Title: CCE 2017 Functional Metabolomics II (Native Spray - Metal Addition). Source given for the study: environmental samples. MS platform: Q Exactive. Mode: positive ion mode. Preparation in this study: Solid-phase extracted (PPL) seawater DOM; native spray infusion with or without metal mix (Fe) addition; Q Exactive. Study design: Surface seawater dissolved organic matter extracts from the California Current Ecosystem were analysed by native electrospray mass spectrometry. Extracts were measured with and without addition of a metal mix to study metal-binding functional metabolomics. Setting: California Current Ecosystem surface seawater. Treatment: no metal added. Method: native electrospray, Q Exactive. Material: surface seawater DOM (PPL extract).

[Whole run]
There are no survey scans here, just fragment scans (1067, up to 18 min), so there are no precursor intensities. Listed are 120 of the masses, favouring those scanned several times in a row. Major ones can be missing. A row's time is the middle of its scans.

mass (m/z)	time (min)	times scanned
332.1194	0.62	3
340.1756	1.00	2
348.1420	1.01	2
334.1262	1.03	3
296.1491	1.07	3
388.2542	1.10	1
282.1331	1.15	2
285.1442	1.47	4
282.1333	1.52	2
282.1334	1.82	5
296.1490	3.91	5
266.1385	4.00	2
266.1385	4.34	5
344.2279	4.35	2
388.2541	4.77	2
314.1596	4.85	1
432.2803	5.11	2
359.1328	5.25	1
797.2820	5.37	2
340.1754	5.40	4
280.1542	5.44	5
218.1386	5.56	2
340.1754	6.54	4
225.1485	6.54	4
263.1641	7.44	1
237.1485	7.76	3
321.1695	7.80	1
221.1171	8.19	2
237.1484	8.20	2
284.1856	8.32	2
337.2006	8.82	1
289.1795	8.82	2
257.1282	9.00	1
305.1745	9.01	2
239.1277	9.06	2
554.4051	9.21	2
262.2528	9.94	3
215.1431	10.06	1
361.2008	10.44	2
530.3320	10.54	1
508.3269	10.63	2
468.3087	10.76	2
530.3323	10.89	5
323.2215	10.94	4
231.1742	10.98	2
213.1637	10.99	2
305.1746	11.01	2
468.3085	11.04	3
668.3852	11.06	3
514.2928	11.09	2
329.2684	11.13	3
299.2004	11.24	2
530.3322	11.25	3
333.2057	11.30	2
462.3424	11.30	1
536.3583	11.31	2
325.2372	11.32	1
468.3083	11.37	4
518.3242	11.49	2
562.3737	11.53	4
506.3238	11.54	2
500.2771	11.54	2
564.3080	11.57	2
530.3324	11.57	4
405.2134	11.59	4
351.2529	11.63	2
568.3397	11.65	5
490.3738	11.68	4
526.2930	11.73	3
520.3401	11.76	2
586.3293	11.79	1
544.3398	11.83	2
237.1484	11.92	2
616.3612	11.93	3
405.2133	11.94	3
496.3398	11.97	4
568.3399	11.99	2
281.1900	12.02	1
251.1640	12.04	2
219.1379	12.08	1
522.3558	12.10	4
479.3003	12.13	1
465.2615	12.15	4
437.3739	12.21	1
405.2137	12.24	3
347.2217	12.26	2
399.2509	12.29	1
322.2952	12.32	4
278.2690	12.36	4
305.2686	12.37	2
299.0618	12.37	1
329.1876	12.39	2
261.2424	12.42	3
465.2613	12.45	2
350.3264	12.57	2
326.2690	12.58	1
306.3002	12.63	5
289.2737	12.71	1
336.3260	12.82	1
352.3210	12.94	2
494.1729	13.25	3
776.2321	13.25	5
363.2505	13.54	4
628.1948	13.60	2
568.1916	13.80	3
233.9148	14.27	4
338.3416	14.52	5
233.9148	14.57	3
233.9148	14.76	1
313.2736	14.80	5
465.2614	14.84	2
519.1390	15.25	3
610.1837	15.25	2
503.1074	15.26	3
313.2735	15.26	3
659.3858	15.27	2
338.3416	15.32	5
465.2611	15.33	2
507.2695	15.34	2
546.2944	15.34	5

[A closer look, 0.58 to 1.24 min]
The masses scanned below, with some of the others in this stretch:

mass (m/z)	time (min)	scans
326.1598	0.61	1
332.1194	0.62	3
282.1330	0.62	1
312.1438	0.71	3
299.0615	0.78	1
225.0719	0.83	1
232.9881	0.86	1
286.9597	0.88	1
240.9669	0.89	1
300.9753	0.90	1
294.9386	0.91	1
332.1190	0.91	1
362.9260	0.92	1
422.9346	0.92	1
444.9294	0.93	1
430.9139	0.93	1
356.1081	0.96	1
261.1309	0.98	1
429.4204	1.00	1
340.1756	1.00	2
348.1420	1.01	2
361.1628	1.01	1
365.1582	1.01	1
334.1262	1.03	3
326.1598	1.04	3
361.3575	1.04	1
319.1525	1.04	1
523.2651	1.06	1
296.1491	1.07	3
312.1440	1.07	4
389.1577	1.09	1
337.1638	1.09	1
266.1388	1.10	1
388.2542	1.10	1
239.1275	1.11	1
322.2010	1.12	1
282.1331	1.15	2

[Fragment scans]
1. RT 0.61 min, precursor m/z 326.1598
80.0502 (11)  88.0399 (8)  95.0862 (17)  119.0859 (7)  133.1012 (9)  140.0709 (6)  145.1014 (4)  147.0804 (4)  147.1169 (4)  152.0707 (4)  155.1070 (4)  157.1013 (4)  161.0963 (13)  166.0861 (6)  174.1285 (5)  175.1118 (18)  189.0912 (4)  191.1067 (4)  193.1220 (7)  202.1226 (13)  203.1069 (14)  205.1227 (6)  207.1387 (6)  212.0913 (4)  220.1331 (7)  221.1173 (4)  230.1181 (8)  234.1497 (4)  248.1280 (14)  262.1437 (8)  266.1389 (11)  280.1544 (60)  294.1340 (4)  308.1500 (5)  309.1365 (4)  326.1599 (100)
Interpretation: Level 3: related to the [M+H]+ ion of 3-Pyrrolidineacetic acid, 2-carboxy-4-[(1Z,3E,5R)-5-carboxy-1-methyl-1,3-hexadien-1-yl]-, (2S,3S,4S)-, CC(=CC=CC(C)C(=O)O)C1CNC(C(=O)O)C1CC(=O)O, with +CH2 (+14.0157 Da). Likely C16H23NO6, observed as [M+H]+. Most simply one more CH2 (methylated form or homolog), position undetermined. The link is tentative.
Annotated peaks:
- 80.0502 = C5H6N+
- 88.0399 = C3H6NO2+
- 95.0862 = C7H11+
- 119.0859 = C9H11+
- 133.1012 = C10H13+ (C6H11NO6 lost)
- 140.0709 = C7H10NO2+ (C9H14O4 lost)
- 145.1014 = C11H13+ (C5H11NO6 lost)
- 147.0804 = C10H11O+ (C6H13NO5 lost)
- 147.1169 = C11H15+ (C5H9NO6 lost)
- 152.0707 = C8H10NO2+ (C8H14O4 lost)
- 155.1070 = C9H15O2+ (C7H9NO4 lost)
- 157.1013 = C12H13+ (C4H11NO6 lost)
- 161.0963 = C11H13O+ (C5H11NO5 lost)
- 166.0861 = C9H12NO2+ (C7H12O4 lost)
- 174.1285 = C12H16N+ (C4H8O6 lost)
- 175.1118 = C12H15O+ (C4H9NO5 lost)
- 189.0912 = C12H13O2+ (C4H11NO4 lost)
- 191.1067 = C12H15O2+ (C4H9NO4 lost)
- 193.1220 = C12H17O2+ (C4H7NO4 lost)
- 202.1226 = C13H16NO+ (C3H8O5 lost)
- 203.1069 = C13H15O2+ (C3H9NO4 lost)
- 205.1227 = C13H17O2+ (C3H7NO4 lost)
- 207.1387 = C13H19O2+ (C3H5NO4 lost)
- 220.1331 = C13H18NO2+ (C3H6O4 lost)
- 221.1173 = C13H17O3+ (C3H7NO3 lost)
- 230.1181 = C14H16NO2+
- 234.1497 = C14H20NO2+ (C2H4O4 lost)
- 248.1280 = C14H18NO3+ (C2H6O3 lost)
- 262.1437 = C15H20NO3+ (CH2O2 + H2O lost)
- 266.1389 = C14H20NO4+ (C2H4O2 lost)
- 280.1544 = C15H22NO4+ (CH2O2 lost)
- 294.1340 = C15H20NO5+ (CH4O lost)
- 308.1500 = C16H22NO5+ (H2O lost)
- 326.1599 = precursor

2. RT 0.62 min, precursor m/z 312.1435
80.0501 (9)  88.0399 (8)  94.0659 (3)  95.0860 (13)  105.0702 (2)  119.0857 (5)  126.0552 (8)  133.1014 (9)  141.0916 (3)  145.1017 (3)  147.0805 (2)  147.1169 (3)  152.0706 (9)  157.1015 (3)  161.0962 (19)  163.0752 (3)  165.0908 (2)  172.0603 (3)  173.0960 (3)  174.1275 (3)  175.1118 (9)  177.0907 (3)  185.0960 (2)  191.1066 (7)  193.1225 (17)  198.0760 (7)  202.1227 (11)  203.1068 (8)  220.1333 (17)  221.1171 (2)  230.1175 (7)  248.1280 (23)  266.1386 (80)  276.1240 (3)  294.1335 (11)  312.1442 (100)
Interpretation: 3-Pyrrolidineacetic acid, 2-carboxy-4-[(1Z,3E,5R)-5-carboxy-1-methyl-1,3-hexadien-1-yl]-, (2S,3S,4S)-, C15H21NO6, [M+H]+, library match (level 2). SMILES CC(=CC=CC(C)C(=O)O)C1CNC(C(=O)O)C1CC(=O)O. Class: Organic acids and derivatives > Carboxylic acids and derivatives.
Annotated peaks:
- 80.0501 = C5H6N+
- 88.0399 = C3H6NO2+
- 94.0659 = C6H8N+
- 95.0860 = C7H11+
- 105.0702 = C8H9+
- 119.0857 = C9H11+ (C6H11NO6 lost)
- 126.0552 = C6H8NO2+ (C9H14O4 lost)
- 133.1014 = C10H13+ (C5H9NO6 lost)
- 141.0916 = C8H13O2+ from *C(C)=CC=CC(C)C(=O)O
- 145.1017 = C11H13+ (C4H9NO6 lost)
- 147.0805 = C10H11O+ (C5H11NO5 lost)
- 147.1169 = C11H15+ (C4H7NO6 lost)
- 152.0706 = C8H10NO2+ (C7H12O4 lost)
- 157.1015 = C12H13+ (C3H9NO6 lost)
- 161.0962 = C11H13O+ (C4H9NO5 lost)
- 163.0752 = C10H11O2+ (C5H11NO4 lost)
- 165.0908 = C10H13O2+ (C5H9NO4 lost)
- 172.0603 = C7H10NO4+ from *C1CNC(C(=O)O)C1CC(=O)O
- 173.0960 = C12H13O+ (C3H9NO5 lost)
- 174.1275 = C12H16N+ (C3H6O6 lost)
- 175.1118 = C12H15O+ (C3H7NO5 lost)
- 177.0907 = C11H13O2+ (C4H9NO4 lost)
- 185.0960 = C13H13O+
- 191.1066 = C12H15O2+ (C3H7NO4 lost)
- 193.1225 = C12H17O2+ (C3H5NO4 lost)
- 198.0760 = C9H12NO4+ (C6H10O2 lost)
- 202.1227 = C13H16NO+ (C2H6O5 lost)
- 203.1068 = C13H15O2+ (C2H7NO4 lost)
- 220.1333 = C13H18NO2+ (C2H4O4 lost)
- 221.1171 = C13H17O3+ (C2H5NO3 lost)
- 230.1175 = C14H16NO2+
- 248.1280 = C14H18NO3+ (CH2O2 + H2O lost)
- 266.1386 = C14H20NO4+ (CH2O2 lost)
- 276.1240 = C15H18NO4+ (2 H2O lost)
- 294.1335 = C15H20NO5+ (H2O lost)
- 312.1442 = precursor

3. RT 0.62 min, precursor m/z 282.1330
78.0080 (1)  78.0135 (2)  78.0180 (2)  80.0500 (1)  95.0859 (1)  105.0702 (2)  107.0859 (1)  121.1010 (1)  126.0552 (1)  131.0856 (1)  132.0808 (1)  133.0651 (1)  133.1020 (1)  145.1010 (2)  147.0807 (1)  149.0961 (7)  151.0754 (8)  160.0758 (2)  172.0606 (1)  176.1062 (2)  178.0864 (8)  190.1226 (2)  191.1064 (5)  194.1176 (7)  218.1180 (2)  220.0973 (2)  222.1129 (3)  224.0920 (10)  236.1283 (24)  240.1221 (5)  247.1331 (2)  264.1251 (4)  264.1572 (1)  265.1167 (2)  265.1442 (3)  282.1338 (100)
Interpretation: Ion C14H20NO5+, likely [M+H]+ of C14H19NO5; structure open. Class: Carboxylic acids and derivatives.
Annotated peaks:
- 78.0180 = CH4NO3+
- 80.0500 = C5H6N+
- 95.0859 = C7H11+ (C7H9NO5 lost)
- 105.0702 = C8H9+ (C6H11NO5 lost)
- 107.0859 = C8H11+ (C6H9NO5 lost)
- 126.0552 = C6H8NO2+ (C8H12O3 lost)
- 131.0856 = C10H11+ (C4H9NO5 lost)
- 132.0808 = C9H10N+ (C5H10O5 lost)
- 133.0651 = C9H9O+ (C5H11NO4 lost)
- 133.1020 = C10H13+ (C4H7NO5 lost)
- 145.1010 = C11H13+ (C3H7NO5 lost)
- 147.0807 = C10H11O+ (C4H9NO4 lost)
- 149.0961 = C10H13O+ (C4H7NO4 lost)
- 151.0754 = C9H11O2+ (C5H9NO3 lost)
- 160.0758 = C10H10NO+ (C4H10O4 lost)
- 172.0606 = C7H10NO4+ (C7H10O lost)
- 178.0864 = C10H12NO2+ (C4H8O3 lost)
- 190.1226 = C12H16NO+ (C2H4O4 lost)
- 191.1064 = C12H15O2+ (C2H5NO3 lost)
- 194.1176 = C11H16NO2+ (C3H4O3 lost)
- 218.1180 = C13H16NO2+ (CH2O2 + H2O lost)
- 220.0973 = C12H14NO3+ (C2H6O2 lost)
- 222.1129 = C12H16NO3+ (C2H4O2 lost)
- 224.0920 = C11H14NO4+ (C3H6O lost)
- 236.1283 = C13H18NO3+ (CH2O2 lost)
- 282.1338 = precursor
Candidates for C14H19NO5 [M+H]+, with the chance of each:
- CC(=O)C=CC=C(C)C1CNC(C(=O)O)C1CC(=O)O (in silico): 22%
- not listed: 78%

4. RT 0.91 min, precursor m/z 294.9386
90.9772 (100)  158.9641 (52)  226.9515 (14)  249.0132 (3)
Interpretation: Reads as salt cluster ion.

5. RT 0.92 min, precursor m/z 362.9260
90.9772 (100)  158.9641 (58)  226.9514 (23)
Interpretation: Reads as salt cluster ion.

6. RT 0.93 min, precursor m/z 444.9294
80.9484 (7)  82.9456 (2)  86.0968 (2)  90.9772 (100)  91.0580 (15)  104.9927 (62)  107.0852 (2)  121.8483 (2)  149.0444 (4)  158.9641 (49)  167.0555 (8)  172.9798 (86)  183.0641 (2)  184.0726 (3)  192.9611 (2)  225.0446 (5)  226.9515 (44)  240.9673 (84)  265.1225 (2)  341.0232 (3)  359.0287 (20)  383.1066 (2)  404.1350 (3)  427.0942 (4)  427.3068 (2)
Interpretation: Reads as inorganic or metal-containing ion.

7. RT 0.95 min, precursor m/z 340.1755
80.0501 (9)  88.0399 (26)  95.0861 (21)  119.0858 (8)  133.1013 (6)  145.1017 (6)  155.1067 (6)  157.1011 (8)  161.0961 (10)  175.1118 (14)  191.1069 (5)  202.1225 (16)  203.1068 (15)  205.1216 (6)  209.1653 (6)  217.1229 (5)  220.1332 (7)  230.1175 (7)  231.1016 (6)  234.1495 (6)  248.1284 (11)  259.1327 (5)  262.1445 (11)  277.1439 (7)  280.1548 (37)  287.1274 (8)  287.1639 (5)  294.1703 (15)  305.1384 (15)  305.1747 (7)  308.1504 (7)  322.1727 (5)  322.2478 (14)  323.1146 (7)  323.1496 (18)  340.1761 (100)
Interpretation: The ion is C17H26NO6+. Class: Carboxylic acids and derivatives.
Annotated peaks:
- 80.0501 = C5H6N+
- 88.0399 = C3H6NO2+
- 95.0861 = C7H11+
- 119.0858 = C9H11+
- 133.1013 = C10H13+
- 145.1017 = C11H13+ (C6H13NO6 lost)
- 155.1067 = C9H15O2+ (C8H11NO4 lost)
- 157.1011 = C12H13+ (C5H13NO6 lost)
- 161.0961 = C11H13O+ (C6H13NO5 lost)
- 175.1118 = C12H15O+ (C5H11NO5 lost)
- 191.1069 = C12H15O2+ (C5H11NO4 lost)
- 202.1225 = C13H16NO+ (C4H10O5 lost)
- 203.1068 = C13H15O2+ (C4H11NO4 lost)
- 217.1229 = C14H17O2+ (C3H9NO4 lost)
- 220.1332 = C13H18NO2+ (C4H8O4 lost)
- 230.1175 = C14H16NO2+
- 231.1016 = C14H15O3+
- 234.1495 = C14H20NO2+ (C3H6O4 lost)
- 248.1284 = C14H18NO3+ (C3H8O3 lost)
- 262.1445 = C15H20NO3+ (C2H6O3 lost)
- 277.1439 = C16H21O4+ (CH5NO2 lost)
- 280.1548 = C15H22NO4+ (C2H4O2 lost)
- 294.1703 = C16H24NO4+ (CH2O2 lost)
- 305.1384 = C17H21O5+ (H2O + NH3 lost)
- 308.1504 = C16H22NO5+ (CH4O lost)
- 323.1496 = C17H23O6+ (NH3 lost)
- 340.1761 = precursor

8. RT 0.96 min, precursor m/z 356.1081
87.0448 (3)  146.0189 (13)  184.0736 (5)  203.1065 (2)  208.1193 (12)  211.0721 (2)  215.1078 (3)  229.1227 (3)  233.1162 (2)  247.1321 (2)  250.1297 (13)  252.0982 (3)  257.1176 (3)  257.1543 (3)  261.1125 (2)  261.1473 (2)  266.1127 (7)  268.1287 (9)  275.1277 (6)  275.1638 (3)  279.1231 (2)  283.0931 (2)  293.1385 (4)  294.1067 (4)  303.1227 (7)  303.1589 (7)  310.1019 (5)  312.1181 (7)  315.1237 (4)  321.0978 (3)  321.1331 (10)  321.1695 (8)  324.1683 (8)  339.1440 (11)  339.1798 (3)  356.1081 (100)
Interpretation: Reads as metal adduct ion.

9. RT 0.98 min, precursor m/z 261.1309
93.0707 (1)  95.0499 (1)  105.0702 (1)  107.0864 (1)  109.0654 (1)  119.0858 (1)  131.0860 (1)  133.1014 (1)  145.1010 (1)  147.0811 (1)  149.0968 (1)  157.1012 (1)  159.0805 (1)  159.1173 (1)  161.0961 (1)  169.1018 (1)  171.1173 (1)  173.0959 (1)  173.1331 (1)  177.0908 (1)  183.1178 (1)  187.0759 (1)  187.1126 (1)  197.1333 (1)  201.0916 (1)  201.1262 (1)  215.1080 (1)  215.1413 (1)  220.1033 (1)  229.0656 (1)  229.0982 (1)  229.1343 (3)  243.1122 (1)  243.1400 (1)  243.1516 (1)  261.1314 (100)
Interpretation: Small ions: 173.1331 C13H17+, 171.1173 C13H15+, 169.1018 C13H13+, 159.1173 C12H15+, 157.1012 C12H13+, 149.0968 C10H13O+, 133.1014 C10H13+, 131.0860 C10H11+, 119.0858 C9H11+, 109.0654 C7H9O+, 107.0864 C8H11+, 105.0702 C8H9+, 95.0499 C6H7O+, 93.0707 C7H9+.

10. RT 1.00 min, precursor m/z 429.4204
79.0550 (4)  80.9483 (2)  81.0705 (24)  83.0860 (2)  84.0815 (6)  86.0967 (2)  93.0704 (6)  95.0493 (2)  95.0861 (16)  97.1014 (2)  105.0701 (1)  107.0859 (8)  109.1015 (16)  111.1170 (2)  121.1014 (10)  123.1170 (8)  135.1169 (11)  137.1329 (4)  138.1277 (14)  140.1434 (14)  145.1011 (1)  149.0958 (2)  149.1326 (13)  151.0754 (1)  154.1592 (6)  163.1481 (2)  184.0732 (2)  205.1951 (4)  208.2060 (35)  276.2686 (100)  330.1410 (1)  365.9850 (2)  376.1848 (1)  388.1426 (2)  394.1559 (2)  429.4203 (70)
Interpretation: Tentatively CC(C)=CCNCCCCN(CC=C(C)C)CC1C(C)=CCC2C(C)(C)CCCC12C or a related isomer (C29H52N2, [M+H]+).
Annotated peaks:
- 81.0705 = C6H9+
- 84.0815 = C5H10N+
- 93.0704 = C7H9+
- 95.0861 = C7H11+
- 107.0859 = C8H11+
- 109.1015 = C8H13+
- 123.1170 = C9H15+
- 135.1169 = C10H15+
- 138.1277 = C9H16N+
- 140.1434 = C9H18N+
- 149.1326 = C11H17+
- 154.1592 = C10H20N+
- 205.1951 = C15H25+
- 208.2060 = C14H26N+
- 276.2686 = C19H34N+ (C10H19N lost)
- 429.4203 = precursor
Candidates for C29H52N2 [M+H]+, with the chance of each:
- CC(C)=CCNCCCCN(CC=C(C)C)CC1C(C)=CCC2C(C)(C)CCCC12C: 19%
- CC(C)=CCCC(C)=CCCC(C)=CCNCCCCNCC=C(C)CCC=C(C)C (in silico): 10%
- not listed: 71%

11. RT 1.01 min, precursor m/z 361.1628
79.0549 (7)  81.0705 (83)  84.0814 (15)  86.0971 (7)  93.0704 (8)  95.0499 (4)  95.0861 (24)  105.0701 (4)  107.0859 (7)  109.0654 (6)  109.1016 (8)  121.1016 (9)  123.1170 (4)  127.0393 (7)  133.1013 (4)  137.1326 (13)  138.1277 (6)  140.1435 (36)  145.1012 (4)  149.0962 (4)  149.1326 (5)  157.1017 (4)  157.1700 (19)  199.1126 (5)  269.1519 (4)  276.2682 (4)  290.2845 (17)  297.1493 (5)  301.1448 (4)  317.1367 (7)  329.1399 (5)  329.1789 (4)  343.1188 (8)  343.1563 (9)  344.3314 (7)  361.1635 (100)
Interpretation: Small ions: 157.1700 C9H21N2+, 157.1017 C12H13+, 149.1326 C11H17+, 140.1435 C9H18N+, 138.1277 C9H16N+, 137.1326 C10H17+, 133.1013 C10H13+, 127.0393 C6H7O3+, 109.1016 C8H13+, 109.0654 C7H9O+, 107.0859 C8H11+, 105.0701 C8H9+, 95.0861 C7H11+, 95.0499 C6H7O+, 93.0704 C7H9+, 86.0971 C5H12N+, 84.0814 C5H10N+, 81.0705 C6H9+, 79.0549 C6H7+. Commonly read as 84.0814 (lysine or pipecolate immonium), though other structures fit. Candidate ion formulas, none certain: C16H21N6O4+ 0.08.

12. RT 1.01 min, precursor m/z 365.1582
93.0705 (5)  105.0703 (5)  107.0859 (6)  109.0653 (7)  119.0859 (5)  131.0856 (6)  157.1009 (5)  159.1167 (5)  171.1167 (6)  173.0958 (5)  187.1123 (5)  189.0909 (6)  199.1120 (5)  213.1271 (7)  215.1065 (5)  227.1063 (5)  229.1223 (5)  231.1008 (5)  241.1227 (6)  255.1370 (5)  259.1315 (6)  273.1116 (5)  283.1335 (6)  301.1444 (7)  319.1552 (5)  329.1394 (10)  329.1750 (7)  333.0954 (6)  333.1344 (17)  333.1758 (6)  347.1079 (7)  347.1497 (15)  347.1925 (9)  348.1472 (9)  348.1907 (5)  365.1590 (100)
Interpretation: Tentative composition C19H25O7+. A better scan would help confirm this.
Annotated peaks:
- 93.0705 = C7H9+
- 105.0703 = C8H9+
- 107.0859 = C8H11+
- 109.0653 = C7H9O+
- 119.0859 = C9H11+
- 131.0856 = C10H11+
- 157.1009 = C12H13+
- 159.1167 = C12H15+
- 171.1167 = C13H15+ (C6H10O7 lost)
- 173.0958 = C12H13O+ (C7H12O6 lost)
- 187.1123 = C13H15O+ (C6H10O6 lost)
- 189.0909 = C12H13O2+ (C7H12O5 lost)
- 199.1120 = C14H15O+ (C5H10O6 lost)
- 213.1271 = C15H17O+ (C4H8O6 lost)
- 215.1065 = C14H15O2+ (C5H10O5 lost)
- 229.1223 = C15H17O2+ (C4H8O5 lost)
- 241.1227 = C16H17O2+ (C3H8O5 lost)
- 283.1335 = C18H19O3+
- 301.1444 = C18H21O4+ (CH2O2 + H2O lost)
- 319.1552 = C18H23O5+ (CH2O2 lost)
- 329.1394 = C19H21O5+ (2 H2O lost)
- 333.1344 = C18H21O6+ (CH4O lost)
- 347.1497 = C19H23O6+ (H2O lost)
- 365.1590 = precursor

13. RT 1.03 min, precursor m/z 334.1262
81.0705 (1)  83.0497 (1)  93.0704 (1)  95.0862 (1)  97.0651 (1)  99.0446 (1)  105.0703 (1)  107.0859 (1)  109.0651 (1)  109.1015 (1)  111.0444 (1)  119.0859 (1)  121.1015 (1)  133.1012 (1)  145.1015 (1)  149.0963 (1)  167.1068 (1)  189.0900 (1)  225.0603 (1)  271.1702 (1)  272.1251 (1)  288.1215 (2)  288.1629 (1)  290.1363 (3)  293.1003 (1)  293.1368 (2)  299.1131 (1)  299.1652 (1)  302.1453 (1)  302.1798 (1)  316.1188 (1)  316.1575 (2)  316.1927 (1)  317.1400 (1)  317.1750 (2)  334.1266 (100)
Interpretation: Ion C15H21NNaO6+, likely [M+Na]+ of C15H21NO6; structure open.
Annotated peaks:
- 81.0705 = C6H9+
- 83.0497 = C5H7O+
- 93.0704 = C7H9+
- 95.0862 = C7H11+
- 97.0651 = C6H9O+
- 99.0446 = C5H7O2+
- 105.0703 = C8H9+
- 107.0859 = C8H11+
- 109.0651 = C7H9O+
- 109.1015 = C8H13+
- 111.0444 = C6H7O2+
- 119.0859 = C9H11+
- 133.1012 = C10H13+
- 145.1015 = C11H13+ (C4H8NNaO6 lost)
- 149.0963 = C10H13O+ (C5H8NNaO5 lost)
- 167.1068 = C10H15O2+ (C5H6NNaO4 lost)
- 189.0900 = C10H14NaO2+ (C5H7NO4 lost)
- 288.1215 = C14H19NNaO4+ (CH2O2 lost)
- 290.1363 = C14H21NNaO4+ (CO2 lost)
- 293.1003 = C13H18NaO6+ (C2H3N lost)
- 334.1266 = precursor
Candidates for C15H21NO6 [M+Na]+, with the chance of each:
- Domoic acid, CC(=CC=CC(C)C(=O)O)C1CNC(C(=O)O)C1CC(=O)O: 28%
- not listed: 72%

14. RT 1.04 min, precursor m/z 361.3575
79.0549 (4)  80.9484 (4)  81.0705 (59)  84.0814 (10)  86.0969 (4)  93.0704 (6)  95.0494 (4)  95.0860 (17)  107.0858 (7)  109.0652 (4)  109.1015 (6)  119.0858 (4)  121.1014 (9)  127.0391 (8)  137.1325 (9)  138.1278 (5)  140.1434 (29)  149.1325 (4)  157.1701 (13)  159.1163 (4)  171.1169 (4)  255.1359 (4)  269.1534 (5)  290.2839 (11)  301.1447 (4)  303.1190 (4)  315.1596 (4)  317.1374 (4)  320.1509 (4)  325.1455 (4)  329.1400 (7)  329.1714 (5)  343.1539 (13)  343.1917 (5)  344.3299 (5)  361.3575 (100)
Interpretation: Ion C24H45N2+, likely [M+H]+ of C24H44N2; structure open.
Annotated peaks:
- 79.0549 = C6H7+
- 81.0705 = C6H9+
- 84.0814 = C5H10N+
- 86.0969 = C5H12N+
- 93.0704 = C7H9+
- 95.0860 = C7H11+
- 107.0858 = C8H11+
- 109.1015 = C8H13+
- 119.0858 = C9H11+
- 137.1325 = C10H17+
- 138.1278 = C9H16N+
- 140.1434 = C9H18N+
- 149.1325 = C11H17+
- 157.1701 = C9H21N2+
- 171.1169 = C13H15+
- 361.3575 = precursor
Candidates for C24H44N2 [M+H]+, with the chance of each:
- CC(C)=CCCC(C)=CCCC(C)=CCN(CC=C(C)C)CCCCN (in silico): 21%
- not listed: 79%

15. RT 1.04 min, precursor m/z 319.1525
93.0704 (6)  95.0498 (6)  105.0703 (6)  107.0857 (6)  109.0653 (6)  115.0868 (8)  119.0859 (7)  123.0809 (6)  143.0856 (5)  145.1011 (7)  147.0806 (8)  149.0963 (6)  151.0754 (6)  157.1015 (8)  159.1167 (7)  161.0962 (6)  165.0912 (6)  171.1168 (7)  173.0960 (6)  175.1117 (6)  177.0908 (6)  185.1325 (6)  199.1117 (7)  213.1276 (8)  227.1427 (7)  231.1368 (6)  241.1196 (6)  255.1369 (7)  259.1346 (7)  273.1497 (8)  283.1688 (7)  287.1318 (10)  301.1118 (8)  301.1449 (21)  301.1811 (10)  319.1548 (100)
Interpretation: Tentative composition C18H23O5+. May be an in-source fragment.
Annotated peaks:
- 93.0704 = C7H9+
- 95.0498 = C6H7O+
- 105.0703 = C8H9+
- 107.0857 = C8H11+
- 109.0653 = C7H9O+
- 119.0859 = C9H11+
- 123.0809 = C8H11O+ (C10H12O4 lost)
- 143.0856 = C11H11+ (C7H12O5 lost)
- 145.1011 = C11H13+ (C7H10O5 lost)
- 147.0806 = C10H11O+ (C8H12O4 lost)
- 149.0963 = C10H13O+ (C8H10O4 lost)
- 151.0754 = C9H11O2+ (C9H12O3 lost)
- 157.1015 = C12H13+ (C6H10O5 lost)
- 159.1167 = C12H15+ (C6H8O5 lost)
- 161.0962 = C11H13O+ (C7H10O4 lost)
- 165.0912 = C10H13O2+ (C8H10O3 lost)
- 171.1168 = C13H15+ (C5H8O5 lost)
- 173.0960 = C12H13O+ (C6H10O4 lost)
- 175.1117 = C12H15O+ (C6H8O4 lost)
- 177.0908 = C11H13O2+ (C7H10O3 lost)
- 185.1325 = C14H17+ (C4H6O5 lost)
- 199.1117 = C14H15O+ (C4H8O4 lost)
- 213.1276 = C15H17O+ (C3H6O4 lost)
- 259.1346 = C16H19O3+ (C2H4O2 lost)
- 273.1497 = C17H21O3+ (CH2O2 lost)
- 301.1449 = C18H21O4+ (H2O lost)
- 319.1548 = precursor

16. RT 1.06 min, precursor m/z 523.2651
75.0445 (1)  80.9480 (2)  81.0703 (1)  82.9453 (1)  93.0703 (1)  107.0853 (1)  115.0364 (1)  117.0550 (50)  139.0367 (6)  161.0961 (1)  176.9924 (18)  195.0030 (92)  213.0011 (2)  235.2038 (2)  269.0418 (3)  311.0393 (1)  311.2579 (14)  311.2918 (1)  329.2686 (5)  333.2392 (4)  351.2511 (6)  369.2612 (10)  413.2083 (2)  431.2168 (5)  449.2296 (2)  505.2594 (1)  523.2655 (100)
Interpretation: Ion C22H45NaO10P+, likely [M+Na]+ of C22H45O10P; structure open. Class: Glycerophospholipids.
Annotated peaks:
- 117.0550 = C5H9O3+
- 139.0367 = C5H8NaO3+
- 176.9924 = C3H7NaO5P+
- 195.0030 = C3H9NaO6P+
- 329.2686 = C19H37O4+ (C3H8NaO6P lost)
- 351.2511 = C19H36NaO4+ (C3H9O6P lost)
- 369.2612 = C19H38NaO5+ (C3H7O5P lost)
- 431.2168 = C19H37NaO7P+ (C3H8O3 lost)
- 523.2655 = precursor

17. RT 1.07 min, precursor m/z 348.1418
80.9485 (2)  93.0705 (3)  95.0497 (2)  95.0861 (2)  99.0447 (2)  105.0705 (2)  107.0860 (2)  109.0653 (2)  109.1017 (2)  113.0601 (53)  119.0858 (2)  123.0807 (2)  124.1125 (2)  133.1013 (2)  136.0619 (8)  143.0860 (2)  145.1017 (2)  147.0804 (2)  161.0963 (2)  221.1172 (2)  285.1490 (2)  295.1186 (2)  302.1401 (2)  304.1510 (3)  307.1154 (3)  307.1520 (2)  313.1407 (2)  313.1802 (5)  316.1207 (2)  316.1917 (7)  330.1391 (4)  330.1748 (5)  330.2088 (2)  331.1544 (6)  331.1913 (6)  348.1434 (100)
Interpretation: Ion C16H23NNaO6+, likely [M+Na]+ of C16H23NO6; structure open.
Annotated peaks:
- 93.0705 = C7H9+
- 95.0861 = C7H11+
- 107.0860 = C8H11+
- 113.0601 = C6H9O2+
- 161.0963 = C11H13O+ (C5H10NNaO5 lost)
- 295.1186 = C15H19O6+ (CH4NNa lost)
- 307.1154 = C14H20NaO6+ (C2H3N lost)
- 348.1434 = precursor

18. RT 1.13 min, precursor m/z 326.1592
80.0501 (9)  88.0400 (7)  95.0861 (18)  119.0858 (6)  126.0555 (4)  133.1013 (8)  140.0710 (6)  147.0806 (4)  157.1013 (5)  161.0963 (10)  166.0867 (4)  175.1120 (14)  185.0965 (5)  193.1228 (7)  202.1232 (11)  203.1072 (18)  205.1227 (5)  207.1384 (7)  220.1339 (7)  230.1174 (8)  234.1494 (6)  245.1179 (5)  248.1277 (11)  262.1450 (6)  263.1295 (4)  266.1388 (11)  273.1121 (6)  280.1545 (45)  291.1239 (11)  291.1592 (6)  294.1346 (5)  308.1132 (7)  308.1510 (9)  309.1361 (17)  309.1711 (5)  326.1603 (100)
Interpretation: Ion C16H24NO6+, likely [M+H]+ of C16H23NO6; structure open. Class: Carboxylic acids and derivatives.
Annotated peaks:
- 80.0501 = C5H6N+
- 88.0400 = C3H6NO2+
- 95.0861 = C7H11+
- 119.0858 = C9H11+
- 126.0555 = C6H8NO2+
- 133.1013 = C10H13+ (C6H11NO6 lost)
- 140.0710 = C7H10NO2+ (C9H14O4 lost)
- 147.0806 = C10H11O+ (C6H13NO5 lost)
- 157.1013 = C12H13+ (C4H11NO6 lost)
- 161.0963 = C11H13O+ (C5H11NO5 lost)
- 166.0867 = C9H12NO2+ (C7H12O4 lost)
- 175.1120 = C12H15O+ (C4H9NO5 lost)
- 185.0965 = C13H13O+
- 193.1228 = C12H17O2+ (C4H7NO4 lost)
- 202.1232 = C13H16NO+ (C3H8O5 lost)
- 203.1072 = C13H15O2+ (C3H9NO4 lost)
- 205.1227 = C13H17O2+ (C3H7NO4 lost)
- 207.1384 = C13H19O2+ (C3H5NO4 lost)
- 220.1339 = C13H18NO2+ (C3H6O4 lost)
- 230.1174 = C14H16NO2+
- 234.1494 = C14H20NO2+ (C2H4O4 lost)
- 245.1179 = C15H17O3+
- 262.1450 = C15H20NO3+ (CH2O2 + H2O lost)
- 263.1295 = C15H19O4+ (CH5NO2 lost)
- 266.1388 = C14H20NO4+ (C2H4O2 lost)
- 273.1121 = C16H17O4+ (2 H2O + NH3 lost)
- 280.1545 = C15H22NO4+ (CH2O2 lost)
- 291.1239 = C16H19O5+ (H2O + NH3 lost)
- 294.1346 = C15H20NO5+ (CH4O lost)
- 308.1510 = C16H22NO5+ (H2O lost)
- 326.1603 = precursor

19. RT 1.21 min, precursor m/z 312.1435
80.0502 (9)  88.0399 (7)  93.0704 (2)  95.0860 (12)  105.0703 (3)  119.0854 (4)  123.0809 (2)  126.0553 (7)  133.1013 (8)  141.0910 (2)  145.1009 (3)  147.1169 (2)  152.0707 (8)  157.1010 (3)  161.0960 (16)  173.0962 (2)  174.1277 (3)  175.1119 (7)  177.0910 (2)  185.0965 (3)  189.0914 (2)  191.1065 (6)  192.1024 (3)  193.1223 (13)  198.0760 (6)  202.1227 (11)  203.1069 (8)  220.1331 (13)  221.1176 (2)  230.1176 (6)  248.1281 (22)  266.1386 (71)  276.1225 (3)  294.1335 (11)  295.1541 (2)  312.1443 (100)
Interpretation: [M+H]+, C15H21NO6, O=C(O)CC1C(C(C)=CC=CC(C)C(=O)O)CNC1C(=O)O, 3-Pyrrolidineacetic acid, 2-carboxy-4-[(1Z,3E,5R)-5-carboxy-1-methyl-1,3-hexadien-1-yl]-, (2S,3S,4S)- [level 2]. Compound class: Organic acids and derivatives > Carboxylic acids and derivatives.
Annotated peaks:
- 80.0502 = C5H6N+
- 88.0399 = C3H6NO2+
- 93.0704 = C7H9+
- 95.0860 = C7H11+
- 105.0703 = C8H9+
- 119.0854 = C9H11+ (C6H11NO6 lost)
- 126.0553 = C6H8NO2+ (C9H14O4 lost)
- 133.1013 = C10H13+ (C5H9NO6 lost)
- 141.0910 = C8H13O2+ from *C(C)=CC=CC(C)C(=O)O
- 145.1009 = C11H13+ (C4H9NO6 lost)
- 147.1169 = C11H15+ (C4H7NO6 lost)
- 152.0707 = C8H10NO2+ (C7H12O4 lost)
- 157.1010 = C12H13+ (C3H9NO6 lost)
- 161.0960 = C11H13O+ (C4H9NO5 lost)
- 173.0962 = C12H13O+ (C3H9NO5 lost)
- 174.1277 = C12H16N+ (C3H6O6 lost)
- 175.1119 = C12H15O+ (C3H7NO5 lost)
- 177.0910 = C11H13O2+ (C4H9NO4 lost)
- 185.0965 = C13H13O+
- 189.0914 = C12H13O2+ (C3H9NO4 lost)
- 191.1065 = C12H15O2+ (C3H7NO4 lost)
- 192.1024 = C11H14NO2+ (C4H8O4 lost)
- 193.1223 = C12H17O2+ (C3H5NO4 lost)
- 198.0760 = C9H12NO4+ (C6H10O2 lost)
- 202.1227 = C13H16NO+ (C2H6O5 lost)
- 203.1069 = C13H15O2+ (C2H7NO4 lost)
- 220.1331 = C13H18NO2+ (C2H4O4 lost)
- 221.1176 = C13H17O3+ (C2H5NO3 lost)
- 230.1176 = C14H16NO2+
- 248.1281 = C14H18NO3+ (CH2O2 + H2O lost)
- 266.1386 = C14H20NO4+ (CH2O2 lost)
- 294.1335 = C15H20NO5+ (H2O lost)
- 312.1443 = precursor

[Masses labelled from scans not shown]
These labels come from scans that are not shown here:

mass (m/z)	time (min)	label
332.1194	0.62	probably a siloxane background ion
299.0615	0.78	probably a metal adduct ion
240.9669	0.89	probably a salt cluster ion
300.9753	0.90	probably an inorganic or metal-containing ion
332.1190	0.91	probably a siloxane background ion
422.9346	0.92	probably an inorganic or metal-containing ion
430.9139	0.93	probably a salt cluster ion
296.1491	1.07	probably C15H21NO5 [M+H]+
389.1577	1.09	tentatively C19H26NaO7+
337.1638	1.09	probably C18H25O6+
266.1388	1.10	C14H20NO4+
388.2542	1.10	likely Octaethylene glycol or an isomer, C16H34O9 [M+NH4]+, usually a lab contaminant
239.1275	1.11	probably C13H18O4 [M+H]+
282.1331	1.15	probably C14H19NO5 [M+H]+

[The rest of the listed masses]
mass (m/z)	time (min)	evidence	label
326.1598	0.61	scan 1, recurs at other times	probably C16H23NO6 [M+H]+ (perhaps background, or a peak's tail)
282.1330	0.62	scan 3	probably C14H19NO5 [M+H]+
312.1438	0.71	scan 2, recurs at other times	putatively 3-Pyrrolidineacetic acid, 2-carboxy-4-[(1Z,3E,5R)-5-carboxy-1-methyl-1,3-hexadien-1-yl]-, (2S,3S,4S)-, C15H21NO6 [M+H]+ (perhaps background, or a peak's tail)
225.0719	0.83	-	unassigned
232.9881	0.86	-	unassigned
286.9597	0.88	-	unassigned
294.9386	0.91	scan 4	probably a salt cluster ion
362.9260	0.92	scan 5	probably a salt cluster ion
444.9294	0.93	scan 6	probably an inorganic or metal-containing ion
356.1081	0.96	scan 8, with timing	probably [M+2Na-H]+ of the molecule that gives 334.1262 (C15H21NO6)
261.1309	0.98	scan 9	unassigned
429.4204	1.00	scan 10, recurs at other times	tentatively CC(C)=CCNCCCCN(CC=C(C)C)CC1C(C)=CCC2C(C)(C)CCCC12C or an isomer, C29H52N2 [M+H]+ (perhaps background, or a peak's tail)
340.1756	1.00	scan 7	C17H26NO6+
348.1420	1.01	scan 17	probably C16H23NO6 [M+Na]+
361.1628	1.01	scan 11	unassigned
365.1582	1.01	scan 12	tentatively C19H25O7+
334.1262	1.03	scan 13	probably C15H21NO6 [M+Na]+
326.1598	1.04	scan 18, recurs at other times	probably C16H23NO6 [M+H]+ (perhaps background, or a peak's tail)
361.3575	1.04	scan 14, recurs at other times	probably C24H44N2 [M+H]+ (perhaps background, or a peak's tail)
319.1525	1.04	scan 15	tentatively C18H23O5+
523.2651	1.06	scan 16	probably C22H45O10P [M+Na]+
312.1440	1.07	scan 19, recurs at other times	putatively 3-Pyrrolidineacetic acid, 2-carboxy-4-[(1Z,3E,5R)-5-carboxy-1-methyl-1,3-hexadien-1-yl]-, (2S,3S,4S)-, C15H21NO6 [M+H]+ (perhaps background, or a peak's tail)
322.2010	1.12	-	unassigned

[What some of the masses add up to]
- At 1.03 min, 2 masses probably come from one molecule, C15H21NO6: 334.1262 [M+Na]+ and 356.1081 [M+2Na-H]+.